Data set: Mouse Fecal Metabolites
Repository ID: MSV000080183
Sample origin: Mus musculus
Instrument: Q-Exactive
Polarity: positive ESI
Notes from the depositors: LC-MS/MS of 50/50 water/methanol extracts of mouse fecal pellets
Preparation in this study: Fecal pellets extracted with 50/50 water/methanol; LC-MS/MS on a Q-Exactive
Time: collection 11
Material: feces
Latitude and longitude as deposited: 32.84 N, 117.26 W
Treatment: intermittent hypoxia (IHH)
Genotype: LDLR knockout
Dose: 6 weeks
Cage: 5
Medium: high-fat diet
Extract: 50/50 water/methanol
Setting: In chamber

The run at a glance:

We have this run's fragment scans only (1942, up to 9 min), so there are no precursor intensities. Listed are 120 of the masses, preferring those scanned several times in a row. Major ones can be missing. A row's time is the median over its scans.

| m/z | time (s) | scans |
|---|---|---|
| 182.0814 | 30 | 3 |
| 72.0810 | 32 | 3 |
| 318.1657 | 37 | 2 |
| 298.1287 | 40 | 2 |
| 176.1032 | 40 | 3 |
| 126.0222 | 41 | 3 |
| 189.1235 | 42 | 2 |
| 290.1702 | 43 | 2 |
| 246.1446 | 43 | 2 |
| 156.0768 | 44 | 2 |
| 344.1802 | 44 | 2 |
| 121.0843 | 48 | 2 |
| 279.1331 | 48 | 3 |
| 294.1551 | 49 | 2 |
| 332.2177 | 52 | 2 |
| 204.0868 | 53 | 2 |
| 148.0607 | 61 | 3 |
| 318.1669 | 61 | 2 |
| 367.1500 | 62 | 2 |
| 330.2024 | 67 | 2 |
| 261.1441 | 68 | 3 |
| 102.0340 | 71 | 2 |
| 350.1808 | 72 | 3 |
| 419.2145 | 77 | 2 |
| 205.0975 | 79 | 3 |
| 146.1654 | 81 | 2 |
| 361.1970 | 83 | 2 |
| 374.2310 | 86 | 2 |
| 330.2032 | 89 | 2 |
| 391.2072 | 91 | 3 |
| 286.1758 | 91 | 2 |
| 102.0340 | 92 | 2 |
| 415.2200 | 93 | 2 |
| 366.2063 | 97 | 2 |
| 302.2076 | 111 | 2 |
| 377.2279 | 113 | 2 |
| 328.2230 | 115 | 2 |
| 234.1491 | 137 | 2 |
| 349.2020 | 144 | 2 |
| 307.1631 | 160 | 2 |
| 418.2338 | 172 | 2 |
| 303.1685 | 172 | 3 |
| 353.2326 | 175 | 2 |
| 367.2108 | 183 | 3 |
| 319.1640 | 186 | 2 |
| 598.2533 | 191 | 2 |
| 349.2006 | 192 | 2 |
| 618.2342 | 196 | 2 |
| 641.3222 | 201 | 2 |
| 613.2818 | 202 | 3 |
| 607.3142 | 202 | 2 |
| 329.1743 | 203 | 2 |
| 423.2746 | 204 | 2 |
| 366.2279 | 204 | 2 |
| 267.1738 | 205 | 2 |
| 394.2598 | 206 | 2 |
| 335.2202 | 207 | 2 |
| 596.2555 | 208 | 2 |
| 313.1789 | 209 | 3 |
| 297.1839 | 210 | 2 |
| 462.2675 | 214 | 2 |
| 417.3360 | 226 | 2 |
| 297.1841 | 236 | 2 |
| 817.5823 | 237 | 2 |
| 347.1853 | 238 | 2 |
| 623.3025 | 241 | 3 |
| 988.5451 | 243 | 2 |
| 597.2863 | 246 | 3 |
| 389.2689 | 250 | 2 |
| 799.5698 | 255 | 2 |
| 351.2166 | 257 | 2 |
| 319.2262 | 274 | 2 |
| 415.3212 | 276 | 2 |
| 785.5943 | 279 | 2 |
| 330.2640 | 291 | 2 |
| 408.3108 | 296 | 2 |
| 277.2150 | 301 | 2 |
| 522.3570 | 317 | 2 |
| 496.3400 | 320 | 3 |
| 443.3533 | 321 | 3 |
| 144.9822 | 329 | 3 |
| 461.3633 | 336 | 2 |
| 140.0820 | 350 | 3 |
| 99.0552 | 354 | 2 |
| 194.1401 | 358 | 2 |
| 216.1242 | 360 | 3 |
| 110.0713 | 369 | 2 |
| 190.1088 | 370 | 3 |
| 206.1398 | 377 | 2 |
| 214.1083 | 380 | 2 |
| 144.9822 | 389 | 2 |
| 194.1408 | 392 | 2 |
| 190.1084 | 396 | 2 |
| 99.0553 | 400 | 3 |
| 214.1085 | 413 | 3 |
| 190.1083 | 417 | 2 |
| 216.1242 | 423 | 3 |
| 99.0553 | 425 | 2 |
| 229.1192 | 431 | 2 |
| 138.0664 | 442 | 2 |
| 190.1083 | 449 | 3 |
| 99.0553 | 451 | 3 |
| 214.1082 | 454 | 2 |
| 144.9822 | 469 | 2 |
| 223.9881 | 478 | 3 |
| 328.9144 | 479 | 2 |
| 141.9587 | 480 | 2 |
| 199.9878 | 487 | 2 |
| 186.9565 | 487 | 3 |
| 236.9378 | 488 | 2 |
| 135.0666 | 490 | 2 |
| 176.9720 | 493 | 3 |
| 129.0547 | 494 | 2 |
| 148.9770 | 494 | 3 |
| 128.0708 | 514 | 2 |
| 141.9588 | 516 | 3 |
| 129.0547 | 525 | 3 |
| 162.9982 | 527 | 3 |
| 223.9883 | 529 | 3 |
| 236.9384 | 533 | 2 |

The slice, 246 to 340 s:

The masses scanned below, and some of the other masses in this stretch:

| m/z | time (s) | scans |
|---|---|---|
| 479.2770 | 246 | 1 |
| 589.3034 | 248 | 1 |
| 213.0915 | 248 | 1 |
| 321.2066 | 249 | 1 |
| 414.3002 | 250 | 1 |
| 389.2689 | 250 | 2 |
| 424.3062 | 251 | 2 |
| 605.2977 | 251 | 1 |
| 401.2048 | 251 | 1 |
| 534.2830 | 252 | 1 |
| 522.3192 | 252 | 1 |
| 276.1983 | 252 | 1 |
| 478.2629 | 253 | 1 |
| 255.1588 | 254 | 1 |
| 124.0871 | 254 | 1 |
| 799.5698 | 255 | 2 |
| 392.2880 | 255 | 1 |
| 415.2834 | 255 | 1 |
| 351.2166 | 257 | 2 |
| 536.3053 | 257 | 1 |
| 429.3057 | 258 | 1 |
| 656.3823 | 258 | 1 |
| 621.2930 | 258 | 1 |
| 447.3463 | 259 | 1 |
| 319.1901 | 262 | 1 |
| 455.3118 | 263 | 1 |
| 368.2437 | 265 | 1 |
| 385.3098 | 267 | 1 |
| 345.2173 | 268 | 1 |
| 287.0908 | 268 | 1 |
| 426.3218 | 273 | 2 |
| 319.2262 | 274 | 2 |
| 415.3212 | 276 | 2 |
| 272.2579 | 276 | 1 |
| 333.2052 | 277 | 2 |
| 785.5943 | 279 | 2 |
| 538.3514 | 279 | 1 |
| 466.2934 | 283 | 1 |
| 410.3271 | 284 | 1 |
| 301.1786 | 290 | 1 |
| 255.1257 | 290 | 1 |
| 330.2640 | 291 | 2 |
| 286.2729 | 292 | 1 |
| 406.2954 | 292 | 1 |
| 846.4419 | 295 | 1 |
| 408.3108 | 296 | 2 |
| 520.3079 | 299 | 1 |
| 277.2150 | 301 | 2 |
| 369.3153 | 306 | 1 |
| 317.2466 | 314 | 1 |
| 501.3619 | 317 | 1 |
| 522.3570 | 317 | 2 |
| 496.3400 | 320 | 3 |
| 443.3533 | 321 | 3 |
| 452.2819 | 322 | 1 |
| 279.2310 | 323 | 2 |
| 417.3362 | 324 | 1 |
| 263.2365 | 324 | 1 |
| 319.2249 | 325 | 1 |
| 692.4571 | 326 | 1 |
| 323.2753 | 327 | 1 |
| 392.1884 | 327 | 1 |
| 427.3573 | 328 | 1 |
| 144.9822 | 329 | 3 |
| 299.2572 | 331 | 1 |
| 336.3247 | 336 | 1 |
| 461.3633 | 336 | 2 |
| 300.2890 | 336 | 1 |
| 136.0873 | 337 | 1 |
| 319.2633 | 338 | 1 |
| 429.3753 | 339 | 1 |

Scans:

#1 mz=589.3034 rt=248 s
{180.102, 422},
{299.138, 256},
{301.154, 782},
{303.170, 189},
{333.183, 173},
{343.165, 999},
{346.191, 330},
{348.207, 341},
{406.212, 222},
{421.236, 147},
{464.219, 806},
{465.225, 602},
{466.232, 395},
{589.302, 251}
Ion C33H41N4O6+, likely [M+H]+ of C33H40N4O6; structure open. Confidence 0.97.
Peak formulas, by exact mass: 180.102 = C10H14NO2+ | 299.138 = C17H19N2O3+ | 301.154 = C17H21N2O3+ | 303.170 = C17H23N2O3+ | 343.165 = C19H23N2O4+ | 346.191 = C22H24N3O+ | 348.207 = C22H26N3O+ | 406.212 = C24H28N3O3+ | 464.219 = C26H30N3O5+ | 465.225 = C28H33O6+ | 466.232 = C26H32N3O5+ | 589.302 = C33H41N4O6+ (precursor)
Candidates for C33H40N4O6 [M+H]+, with the chance of each: C=CC1=C(C)C(CC2=NC(=Cc3[nH]c(CC4NC(=O)C(C)=C4CC)c(C)c3CCC(=O)O)C(CCC(=O)O)=C2C)NC1=O (0.50) | not listed (0.50)

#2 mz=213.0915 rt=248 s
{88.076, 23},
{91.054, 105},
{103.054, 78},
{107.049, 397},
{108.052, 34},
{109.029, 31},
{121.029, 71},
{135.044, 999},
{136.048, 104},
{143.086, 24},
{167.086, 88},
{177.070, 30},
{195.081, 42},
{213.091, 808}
The ion is C14H13O2+. Confidence 1.00. Class: Stilbenes.
Peak formulas, by exact mass: 91.054 = C7H7+ | 103.054 = C8H7+ | 107.049 = C7H7O+ | 121.029 = C7H5O2+ | 135.044 = C8H7O2+ | 167.086 = C13H11+ | 195.081 = C14H11O+ | 213.091 = C14H13O2+ (precursor)

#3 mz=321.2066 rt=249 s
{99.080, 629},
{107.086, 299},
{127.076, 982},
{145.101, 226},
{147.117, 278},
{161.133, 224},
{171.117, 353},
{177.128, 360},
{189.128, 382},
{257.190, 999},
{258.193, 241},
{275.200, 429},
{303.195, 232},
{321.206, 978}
Ion C19H29O4+, likely [M+H]+ of C19H28O4; structure open. Confidence 0.72.
Peak formulas, by exact mass: 99.080 = C6H11O+ | 107.086 = C8H11+ | 127.076 = C7H11O2+ | 145.101 = C11H13+ | 147.117 = C11H15+ | 161.133 = C12H17+ | 171.117 = C13H15+ | 177.128 = C12H17O+ | 189.128 = C13H17O+ | 257.190 = C18H25O+ | 275.200 = C18H27O2+ | 303.195 = C19H27O3+ | 321.206 = C19H29O4+ (precursor)

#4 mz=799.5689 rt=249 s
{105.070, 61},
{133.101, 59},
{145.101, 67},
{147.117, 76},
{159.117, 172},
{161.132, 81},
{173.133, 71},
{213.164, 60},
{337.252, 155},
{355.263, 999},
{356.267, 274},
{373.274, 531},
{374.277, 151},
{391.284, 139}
Low-mass fragments fit 173.133 C13H17+, 161.132 C12H17+, 159.117 C12H15+, 147.117 C11H15+, 145.101 C11H13+, 133.101 C10H13+, 105.070 C8H9+. No confident formula. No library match.

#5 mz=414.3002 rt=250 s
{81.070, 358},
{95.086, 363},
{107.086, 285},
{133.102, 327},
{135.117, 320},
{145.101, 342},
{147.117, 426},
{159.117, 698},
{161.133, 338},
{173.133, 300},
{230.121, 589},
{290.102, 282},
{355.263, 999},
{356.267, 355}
[M+H-2H2O]+ of C26H43NO5; a weak lead is Glycoursodeoxycholic acid, CC(CCC(=O)NCC(=O)O)C1CCC2C3C(O)CC4CC(O)CCC4(C)C3CCC12C or something close to it. Confidence 0.68. Class: Steroids and steroid derivatives.
Peak formulas, by exact mass: 81.070 = C6H9+ | 95.086 = C7H11+ | 107.086 = C8H11+ | 133.102 = C10H13+ | 135.117 = C10H15+ | 145.101 = C11H13+ | 147.117 = C11H15+ | 159.117 = C12H15+ | 161.133 = C12H17+ | 173.133 = C13H17+ | 355.263 = C24H35O2+
Candidates, with the chance of each: Glycoursodeoxycholic acid, CC(CCC(=O)NCC(=O)O)C1CCC2C3C(O)CC4CC(O)CCC4(C)C3CCC12C as [M+H-2H2O]+ (0.20) | Glycohyodeoxycholic acid, CC(CCC(=O)NCC(=O)O)C1CCC2C3CC(O)C4CC(O)CCC4(C)C3CCC12C as [M+H-2H2O]+ (0.08) | CC(CCC(=O)O)C1CCC2C3C(O)CC4CC(OC(=O)CN)CCC4(C)C3CCC12C as [M+H-2H2O]+ (0.07) | CC(CCC(=O)NCC(=O)O)C1CCC2C3CC=C4CC(O)CCC4(C)C3CCC12C as [M+H-H2O]+ (0.04) | not listed (0.61)

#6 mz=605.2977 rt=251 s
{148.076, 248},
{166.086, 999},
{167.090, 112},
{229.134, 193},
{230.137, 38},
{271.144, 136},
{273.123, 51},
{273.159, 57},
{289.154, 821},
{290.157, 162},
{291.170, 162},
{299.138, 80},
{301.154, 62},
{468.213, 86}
Ion C33H41N4O7+, likely [M+H]+ of C33H40N4O7; structure open. Confidence 0.73. Class: Tetrapyrroles and derivatives.
Peak formulas, by exact mass: 148.076 = C9H10NO+ | 166.086 = C9H12NO2+ | 229.134 = C14H17N2O+ | 271.144 = C16H19N2O2+ | 273.123 = C15H17N2O3+ | 273.159 = C16H21N2O2+ | 289.154 = C16H21N2O3+ | 291.170 = C16H23N2O3+ | 299.138 = C17H19N2O3+ | 301.154 = C17H21N2O3+ | 468.213 = C25H30N3O6+

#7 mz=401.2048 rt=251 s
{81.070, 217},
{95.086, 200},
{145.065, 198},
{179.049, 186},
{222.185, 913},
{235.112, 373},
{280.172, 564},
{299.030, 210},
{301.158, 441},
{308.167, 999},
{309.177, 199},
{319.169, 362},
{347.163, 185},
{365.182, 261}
Neutral losses: 2 H2O to 365.182. Low-mass fragments fit 95.086 C7H11+, 81.070 C6H9+. No confident formula. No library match.

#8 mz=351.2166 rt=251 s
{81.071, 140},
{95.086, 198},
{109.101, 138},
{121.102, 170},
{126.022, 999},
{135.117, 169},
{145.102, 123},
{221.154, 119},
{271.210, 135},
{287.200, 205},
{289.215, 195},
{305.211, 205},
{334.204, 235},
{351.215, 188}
The ion is C20H31O5+. Confidence 0.98.
Peak formulas, by exact mass: 81.071 = C6H9+ | 95.086 = C7H11+ | 109.101 = C8H13+ | 121.102 = C9H13+ | 135.117 = C10H15+ | 145.102 = C11H13+ | 221.154 = C14H21O2+ | 287.200 = C19H27O2+ | 289.215 = C19H29O2+ | 305.211 = C19H29O3+ | 351.215 = C20H31O5+ (precursor)

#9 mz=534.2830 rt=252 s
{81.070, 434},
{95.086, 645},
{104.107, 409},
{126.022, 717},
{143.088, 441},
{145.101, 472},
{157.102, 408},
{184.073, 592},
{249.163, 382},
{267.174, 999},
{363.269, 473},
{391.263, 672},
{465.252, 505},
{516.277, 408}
Low-mass fragments fit 157.102 C12H13+, 145.101 C11H13+, 104.107 C5H14NO+, 95.086 C7H11+, 81.070 C6H9+. Commonly read as 104.107 (choline), though other structures fit. No confident formula. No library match.

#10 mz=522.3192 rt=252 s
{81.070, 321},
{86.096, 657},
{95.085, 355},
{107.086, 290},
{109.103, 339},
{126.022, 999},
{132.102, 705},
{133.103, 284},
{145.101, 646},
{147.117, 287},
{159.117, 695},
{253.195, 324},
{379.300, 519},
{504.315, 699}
Low-mass fragments fit 159.117 C12H15+, 147.117 C11H15+, 145.101 C11H13+, 107.086 C8H11+, 95.085 C7H11+, 86.096 C5H12N+, 81.070 C6H9+. Commonly read as 86.096 (leucine or isoleucine immonium), though other structures fit. No confident formula. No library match.

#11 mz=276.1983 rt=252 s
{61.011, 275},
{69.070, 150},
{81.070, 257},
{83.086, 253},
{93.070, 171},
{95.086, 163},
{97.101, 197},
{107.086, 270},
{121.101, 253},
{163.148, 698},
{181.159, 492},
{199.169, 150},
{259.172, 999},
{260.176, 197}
Tentative composition C14H30NO2S+. This scan alone may not settle the call. Confidence 0.71.
Peak formulas, by exact mass: 61.011 = C2H5S+ | 69.070 = C5H9+ | 81.070 = C6H9+ | 83.086 = C6H11+ | 93.070 = C7H9+ | 95.086 = C7H11+ | 97.101 = C7H13+ | 107.086 = C8H11+ | 121.101 = C9H13+ | 163.148 = C12H19+ | 181.159 = C12H21O+ | 199.169 = C12H23O2+ | 259.172 = C14H27O2S+

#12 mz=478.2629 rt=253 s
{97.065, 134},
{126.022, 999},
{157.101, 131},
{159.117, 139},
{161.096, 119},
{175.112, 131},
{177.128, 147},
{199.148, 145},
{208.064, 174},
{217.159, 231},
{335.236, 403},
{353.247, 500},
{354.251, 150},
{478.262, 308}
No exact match. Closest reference: a known compound, CC(CCC(=O)NCCS(=O)(=O)O)C1CCC2C3C=CC4CC(=O)CCC4(C)C3CC(O)C12C ([M+H]+ 496.2727), shifted by -18.0106 (-H2O). (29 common, 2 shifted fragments) Ion formula C26H40NO5S+. The formula is firmer than the structure.
Peak formulas, by exact mass: 126.022 = C2H8NO3S+ | 157.101 = C12H13+ | 159.117 = C12H15+ | 175.112 = C12H15O+ | 199.148 = C15H19+ | 208.064 = C7H14NO4S+ | 335.236 = C24H31O+ | 353.247 = C24H33O2+ | 478.262 = C26H40NO5S+ (precursor)

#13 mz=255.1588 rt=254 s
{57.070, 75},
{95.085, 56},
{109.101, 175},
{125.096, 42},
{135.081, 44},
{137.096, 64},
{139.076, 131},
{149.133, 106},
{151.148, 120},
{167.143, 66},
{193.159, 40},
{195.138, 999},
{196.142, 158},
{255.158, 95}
Ion C14H23O4+, likely [M+H]+ of C14H22O4; structure open. Confidence 0.90.
Peak formulas, by exact mass: 57.070 = C4H9+ | 95.085 = C7H11+ | 109.101 = C8H13+ | 125.096 = C8H13O+ | 135.081 = C9H11O+ | 137.096 = C9H13O+ | 139.076 = C8H11O2+ | 149.133 = C11H17+ | 151.148 = C11H19+ | 167.143 = C11H19O+ | 195.138 = C12H19O2+ | 255.158 = C14H23O4+ (precursor)

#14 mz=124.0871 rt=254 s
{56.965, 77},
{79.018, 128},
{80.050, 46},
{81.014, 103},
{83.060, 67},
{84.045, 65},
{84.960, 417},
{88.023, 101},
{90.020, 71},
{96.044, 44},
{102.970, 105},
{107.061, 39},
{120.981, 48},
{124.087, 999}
Tentative composition C6H10N3+.

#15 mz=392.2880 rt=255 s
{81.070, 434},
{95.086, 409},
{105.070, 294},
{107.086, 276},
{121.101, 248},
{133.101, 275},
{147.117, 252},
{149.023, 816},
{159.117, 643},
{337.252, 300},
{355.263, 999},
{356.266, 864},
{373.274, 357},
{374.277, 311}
Ion C24H39O4+, likely [M+H]+ of C24H38O4; structure open. Confidence 0.76. Class: Steroids and steroid derivatives. The selected precursor is its M+1 isotope peak.

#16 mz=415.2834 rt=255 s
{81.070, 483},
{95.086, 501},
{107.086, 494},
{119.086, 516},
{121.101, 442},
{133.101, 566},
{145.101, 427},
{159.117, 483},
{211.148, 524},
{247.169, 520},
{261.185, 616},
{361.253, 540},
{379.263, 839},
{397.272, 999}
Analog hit: 3-Dehydrocholic acid | CC(CCC(=O)O)C1CCC2C3C(O)CC4CC(=O)CCC4(C)C3CC(O)C12C | [M+H-H2O]+ | delta +26.0157 | +C2H2. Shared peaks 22, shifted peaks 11. That gives C26H39O4+. The scaffold is a hypothesis.
Peak formulas, by exact mass: 107.086 = C8H11+ | 119.086 = C9H11+ | 121.101 = C9H13+ | 133.101 = C10H13+ | 145.101 = C11H13+ | 159.117 = C12H15+ | 211.148 = C16H19+ | 247.169 = C16H23O2+ | 261.185 = C17H25O2+ | 361.253 = C26H33O+ | 379.263 = C26H35O2+ | 397.272 = C26H37O3+

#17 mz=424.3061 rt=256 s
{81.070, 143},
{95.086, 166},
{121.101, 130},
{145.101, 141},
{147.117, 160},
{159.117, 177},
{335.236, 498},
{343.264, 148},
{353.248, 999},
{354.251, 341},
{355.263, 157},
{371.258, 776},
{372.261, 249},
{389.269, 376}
[M+NH4]+ of C24H38O5; probably CC(CCC(=O)O)C1CCC2C3C(=O)C(O)C4CC(O)CCC4(C)C3CCC12C or a near isomer. Confidence 0.74. Class: Steroids and steroid derivatives.
Peak formulas, by exact mass: 81.070 = C6H9+ | 95.086 = C7H11+ | 121.101 = C9H13+ | 145.101 = C11H13+ | 147.117 = C11H15+ | 159.117 = C12H15+ | 335.236 = C24H31O+ | 343.264 = C23H35O2+ | 353.248 = C24H33O2+ | 371.258 = C24H35O3+ | 389.269 = C24H37O4+
Candidates for C24H38O5 [M+NH4]+, with the chance of each: CC(CCC(=O)O)C1CCC2C3C(=O)C(O)C4CC(O)CCC4(C)C3CCC12C (0.14) | not listed (0.86)

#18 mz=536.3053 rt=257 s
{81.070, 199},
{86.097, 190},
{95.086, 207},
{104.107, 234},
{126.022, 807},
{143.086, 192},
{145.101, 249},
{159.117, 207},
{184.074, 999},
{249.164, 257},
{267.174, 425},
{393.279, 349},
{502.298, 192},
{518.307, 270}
Low-mass fragments fit 159.117 C12H15+, 145.101 C11H13+, 143.086 C11H11+, 104.107 C5H14NO+, 95.086 C7H11+, 86.097 C5H12N+, 81.070 C6H9+. Commonly read as 104.107 (choline), though other structures fit. Ranked ion formulas (unconfirmed): C29H46NO6S+ 0.12. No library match. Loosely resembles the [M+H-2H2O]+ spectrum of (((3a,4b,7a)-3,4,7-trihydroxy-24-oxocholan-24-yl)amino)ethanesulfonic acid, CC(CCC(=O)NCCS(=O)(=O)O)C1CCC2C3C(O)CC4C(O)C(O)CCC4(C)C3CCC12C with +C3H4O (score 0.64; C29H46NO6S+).

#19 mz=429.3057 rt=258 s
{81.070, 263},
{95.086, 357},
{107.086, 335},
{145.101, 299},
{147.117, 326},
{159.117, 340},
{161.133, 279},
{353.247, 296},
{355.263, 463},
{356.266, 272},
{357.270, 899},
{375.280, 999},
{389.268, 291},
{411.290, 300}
Low-mass fragments fit 161.133 C12H17+, 159.117 C12H15+, 147.117 C11H15+, 145.101 C11H13+, 107.086 C8H11+, 95.086 C7H11+, 81.070 C6H9+. No confident formula. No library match.

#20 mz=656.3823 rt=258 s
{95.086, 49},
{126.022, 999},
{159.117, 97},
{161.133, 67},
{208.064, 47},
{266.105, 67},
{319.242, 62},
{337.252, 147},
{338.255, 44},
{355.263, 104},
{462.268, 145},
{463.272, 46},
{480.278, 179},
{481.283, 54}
Ion C34H58NO9S+, likely [M+H]+ of C34H57NO9S; structure open. Confidence 0.90. Class: Steroids and steroid derivatives.
Peak formulas, by exact mass: 95.086 = C7H11+ | 126.022 = C2H8NO3S+ | 159.117 = C12H15+ | 161.133 = C12H17+ | 208.064 = C7H14NO4S+ | 266.105 = C10H20NO5S+ | 319.242 = C24H31+ | 337.252 = C24H33O+ | 355.263 = C24H35O2+ | 480.278 = C26H42NO5S+

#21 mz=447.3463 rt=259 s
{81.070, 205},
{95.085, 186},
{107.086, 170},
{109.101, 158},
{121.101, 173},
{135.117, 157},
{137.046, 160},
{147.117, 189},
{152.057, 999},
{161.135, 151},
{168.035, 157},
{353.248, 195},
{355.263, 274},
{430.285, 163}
Tentative composition C28H47O4+. This scan alone may not settle the call. Much of the strong signal is not assigned to this ion.

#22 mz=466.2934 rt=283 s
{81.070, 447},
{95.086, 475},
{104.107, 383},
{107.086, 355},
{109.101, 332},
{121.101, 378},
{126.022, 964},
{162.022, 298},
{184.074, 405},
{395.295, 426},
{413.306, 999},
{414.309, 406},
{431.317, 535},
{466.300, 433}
[M+H]+ of LPC 14:1, C22H44NO7P (rule-based lipid annotation).
Peak formulas, by exact mass: 81.070 = C6H9+ | 95.086 = C7H11+ | 104.107 = C5H14NO+ | 107.086 = C8H11+ | 109.101 = C8H13+ | 121.101 = C9H13+ | 184.074 = C5H15NO4P+ | 395.295 = C20H44O5P+

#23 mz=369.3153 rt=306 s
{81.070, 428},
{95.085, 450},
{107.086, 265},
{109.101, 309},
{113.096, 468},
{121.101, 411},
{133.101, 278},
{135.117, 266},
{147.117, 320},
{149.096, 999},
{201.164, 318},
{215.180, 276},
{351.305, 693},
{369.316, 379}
The ion is C26H41O+. Confidence 1.00. Class: Steroids and steroid derivatives.
Peak formulas, by exact mass: 81.070 = C6H9+ | 95.085 = C7H11+ | 107.086 = C8H11+ | 109.101 = C8H13+ | 113.096 = C7H13O+ | 121.101 = C9H13+ | 133.101 = C10H13+ | 135.117 = C10H15+ | 147.117 = C11H15+ | 149.096 = C10H13O+ | 201.164 = C15H21+ | 215.180 = C16H23+ | 351.305 = C26H39+ | 369.316 = C26H41O+ (precursor)

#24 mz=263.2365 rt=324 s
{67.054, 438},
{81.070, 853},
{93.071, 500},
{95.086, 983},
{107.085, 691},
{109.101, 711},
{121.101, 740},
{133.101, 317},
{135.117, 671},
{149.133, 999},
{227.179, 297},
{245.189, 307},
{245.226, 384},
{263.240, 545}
Tentative: 2,4,6-Tri-tert-butylphenol (C18H30O, [M+H]+), CC(C)(C)c1cc(C(C)(C)C)c(O)c(C(C)(C)C)c1, or a close isomer. Belongs to Benzenoids / Benzene and substituted derivatives.
Peak formulas, by exact mass: 67.054 = C5H7+ | 81.070 = C6H9+ | 93.071 = C7H9+ | 95.086 = C7H11+ | 107.085 = C8H11+ | 109.101 = C8H13+ | 121.101 = C9H13+ | 133.101 = C10H13+ | 135.117 = C10H15+ | 149.133 = C11H17+ | 245.226 = C18H29+ | 263.240 = C18H31O+ (precursor)

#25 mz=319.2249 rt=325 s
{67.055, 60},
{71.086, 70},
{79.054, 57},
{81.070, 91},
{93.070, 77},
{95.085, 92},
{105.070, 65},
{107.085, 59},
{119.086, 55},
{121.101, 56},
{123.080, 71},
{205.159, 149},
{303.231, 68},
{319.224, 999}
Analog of FA 18:4; mass difference +42.0106, +C2H2O. 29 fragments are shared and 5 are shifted. That gives C20H30O3 ([M+H]+). The scaffold is a hypothesis.
Peak formulas, by exact mass: 67.055 = C5H7+ | 71.086 = C5H11+ | 79.054 = C6H7+ | 81.070 = C6H9+ | 93.070 = C7H9+ | 95.085 = C7H11+ | 105.070 = C8H9+ | 107.085 = C8H11+ | 119.086 = C9H11+ | 121.101 = C9H13+ | 123.080 = C8H11O+ | 205.159 = C14H21O+ | 319.224 = C20H31O3+ (precursor)

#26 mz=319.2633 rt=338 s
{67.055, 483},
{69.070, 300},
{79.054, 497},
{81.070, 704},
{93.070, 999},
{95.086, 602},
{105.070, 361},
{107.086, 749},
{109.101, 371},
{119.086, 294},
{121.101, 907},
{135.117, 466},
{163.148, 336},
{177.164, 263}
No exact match. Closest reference: FA 20:3;O ([M+H-H2O]+ 305.2475), shifted by +14.0157 (+CH2). 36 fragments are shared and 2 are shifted. That gives C21H35O2+. Likely change: one more CH2 (methylated form or homolog).
Peak formulas, by exact mass: 67.055 = C5H7+ | 69.070 = C5H9+ | 79.054 = C6H7+ | 81.070 = C6H9+ | 93.070 = C7H9+ | 95.086 = C7H11+ | 105.070 = C8H9+ | 107.086 = C8H11+ | 109.101 = C8H13+ | 119.086 = C9H11+ | 121.101 = C9H13+ | 135.117 = C10H15+ | 163.148 = C12H19+ | 177.164 = C13H21+

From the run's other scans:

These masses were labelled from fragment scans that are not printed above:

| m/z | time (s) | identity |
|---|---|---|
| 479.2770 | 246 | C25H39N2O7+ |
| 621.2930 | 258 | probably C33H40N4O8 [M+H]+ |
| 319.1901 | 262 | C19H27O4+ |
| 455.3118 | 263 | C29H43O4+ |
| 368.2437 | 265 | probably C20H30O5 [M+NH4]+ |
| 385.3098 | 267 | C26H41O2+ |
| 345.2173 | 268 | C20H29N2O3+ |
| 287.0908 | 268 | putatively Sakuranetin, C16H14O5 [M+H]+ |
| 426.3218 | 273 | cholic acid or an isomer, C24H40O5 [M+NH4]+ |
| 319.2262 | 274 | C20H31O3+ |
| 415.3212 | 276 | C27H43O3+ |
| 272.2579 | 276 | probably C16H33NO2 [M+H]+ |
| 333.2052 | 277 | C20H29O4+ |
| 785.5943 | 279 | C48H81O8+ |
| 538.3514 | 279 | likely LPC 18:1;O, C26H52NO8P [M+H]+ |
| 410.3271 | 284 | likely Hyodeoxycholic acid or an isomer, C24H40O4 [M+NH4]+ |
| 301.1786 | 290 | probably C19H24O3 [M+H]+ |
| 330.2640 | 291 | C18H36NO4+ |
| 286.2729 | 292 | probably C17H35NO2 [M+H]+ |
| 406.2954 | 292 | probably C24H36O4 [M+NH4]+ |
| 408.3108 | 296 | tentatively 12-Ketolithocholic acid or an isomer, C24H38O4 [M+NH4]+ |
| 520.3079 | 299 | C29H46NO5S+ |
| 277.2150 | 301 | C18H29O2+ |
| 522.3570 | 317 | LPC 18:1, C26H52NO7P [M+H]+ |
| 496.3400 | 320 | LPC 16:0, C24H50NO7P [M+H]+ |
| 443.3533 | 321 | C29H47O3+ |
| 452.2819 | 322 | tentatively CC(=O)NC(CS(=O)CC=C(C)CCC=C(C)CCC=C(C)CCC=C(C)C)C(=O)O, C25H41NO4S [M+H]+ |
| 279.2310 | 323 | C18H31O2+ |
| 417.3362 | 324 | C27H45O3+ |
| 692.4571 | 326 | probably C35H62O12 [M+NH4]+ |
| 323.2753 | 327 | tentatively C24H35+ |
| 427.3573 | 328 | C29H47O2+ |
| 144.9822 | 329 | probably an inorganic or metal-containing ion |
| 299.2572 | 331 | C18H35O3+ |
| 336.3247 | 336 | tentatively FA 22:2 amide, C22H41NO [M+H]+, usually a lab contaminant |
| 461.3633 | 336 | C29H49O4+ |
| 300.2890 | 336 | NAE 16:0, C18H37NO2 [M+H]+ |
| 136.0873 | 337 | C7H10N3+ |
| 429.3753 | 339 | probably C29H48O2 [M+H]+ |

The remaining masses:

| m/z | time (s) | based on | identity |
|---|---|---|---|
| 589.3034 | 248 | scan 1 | probably C33H40N4O6 [M+H]+ |
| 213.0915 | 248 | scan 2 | C14H13O2+ |
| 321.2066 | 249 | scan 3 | probably C19H28O4 [M+H]+ |
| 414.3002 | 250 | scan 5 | tentatively Glycoursodeoxycholic acid or an isomer, C26H43NO5 [M+H-2H2O]+ |
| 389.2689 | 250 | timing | probably [M+H-H2O]+ of the molecule that gives 424.3062 (C24H38O5) |
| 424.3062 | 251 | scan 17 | likely CC(CCC(=O)O)C1CCC2C3C(=O)C(O)C4CC(O)CCC4(C)C3CCC12C or an isomer, C24H38O5 [M+NH4]+ |
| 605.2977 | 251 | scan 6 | probably C33H40N4O7 [M+H]+ |
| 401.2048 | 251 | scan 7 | no label |
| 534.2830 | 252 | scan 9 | no label |
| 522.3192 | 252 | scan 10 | no label |
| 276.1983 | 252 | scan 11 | tentatively C14H30NO2S+ |
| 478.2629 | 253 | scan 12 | C26H40NO5S+ |
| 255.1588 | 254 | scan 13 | probably C14H22O4 [M+H]+ |
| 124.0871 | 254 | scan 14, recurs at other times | tentatively C6H10N3+ (perhaps background, or a peak's tail) |
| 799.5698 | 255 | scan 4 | no label |
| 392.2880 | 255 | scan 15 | perhaps an isotope peak of C24H39O4+ |
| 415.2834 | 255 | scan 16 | C26H39O4+ |
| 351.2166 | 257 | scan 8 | C20H31O5+ |
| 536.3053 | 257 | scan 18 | no label |
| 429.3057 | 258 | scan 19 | no label |
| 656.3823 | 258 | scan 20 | probably C34H57NO9S [M+H]+ |
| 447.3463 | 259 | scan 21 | tentatively C28H47O4+ (the spectrum may be mixed) |
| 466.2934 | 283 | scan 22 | LPC 14:1, C22H44NO7P [M+H]+ |
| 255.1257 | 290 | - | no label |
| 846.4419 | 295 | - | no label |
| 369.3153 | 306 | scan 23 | C26H41O+ |
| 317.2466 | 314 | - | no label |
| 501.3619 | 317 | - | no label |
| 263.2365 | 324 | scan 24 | tentatively 2,4,6-Tri-tert-butylphenol or an isomer, C18H30O [M+H]+, usually a lab contaminant |
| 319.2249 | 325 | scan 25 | probably C20H30O3 [M+H]+ |
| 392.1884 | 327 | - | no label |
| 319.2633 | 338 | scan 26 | C21H35O2+ |

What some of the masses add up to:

- At 251 s, 2 masses probably come from one molecule, likely CC(CCC(=O)O)C1CCC2C3C(=O)C(O)C4CC(O)CCC4(C)C3CCC12C or an isomer (C24H38O5): 424.3062 [M+NH4]+ and 389.2689 [M+H-H2O]+.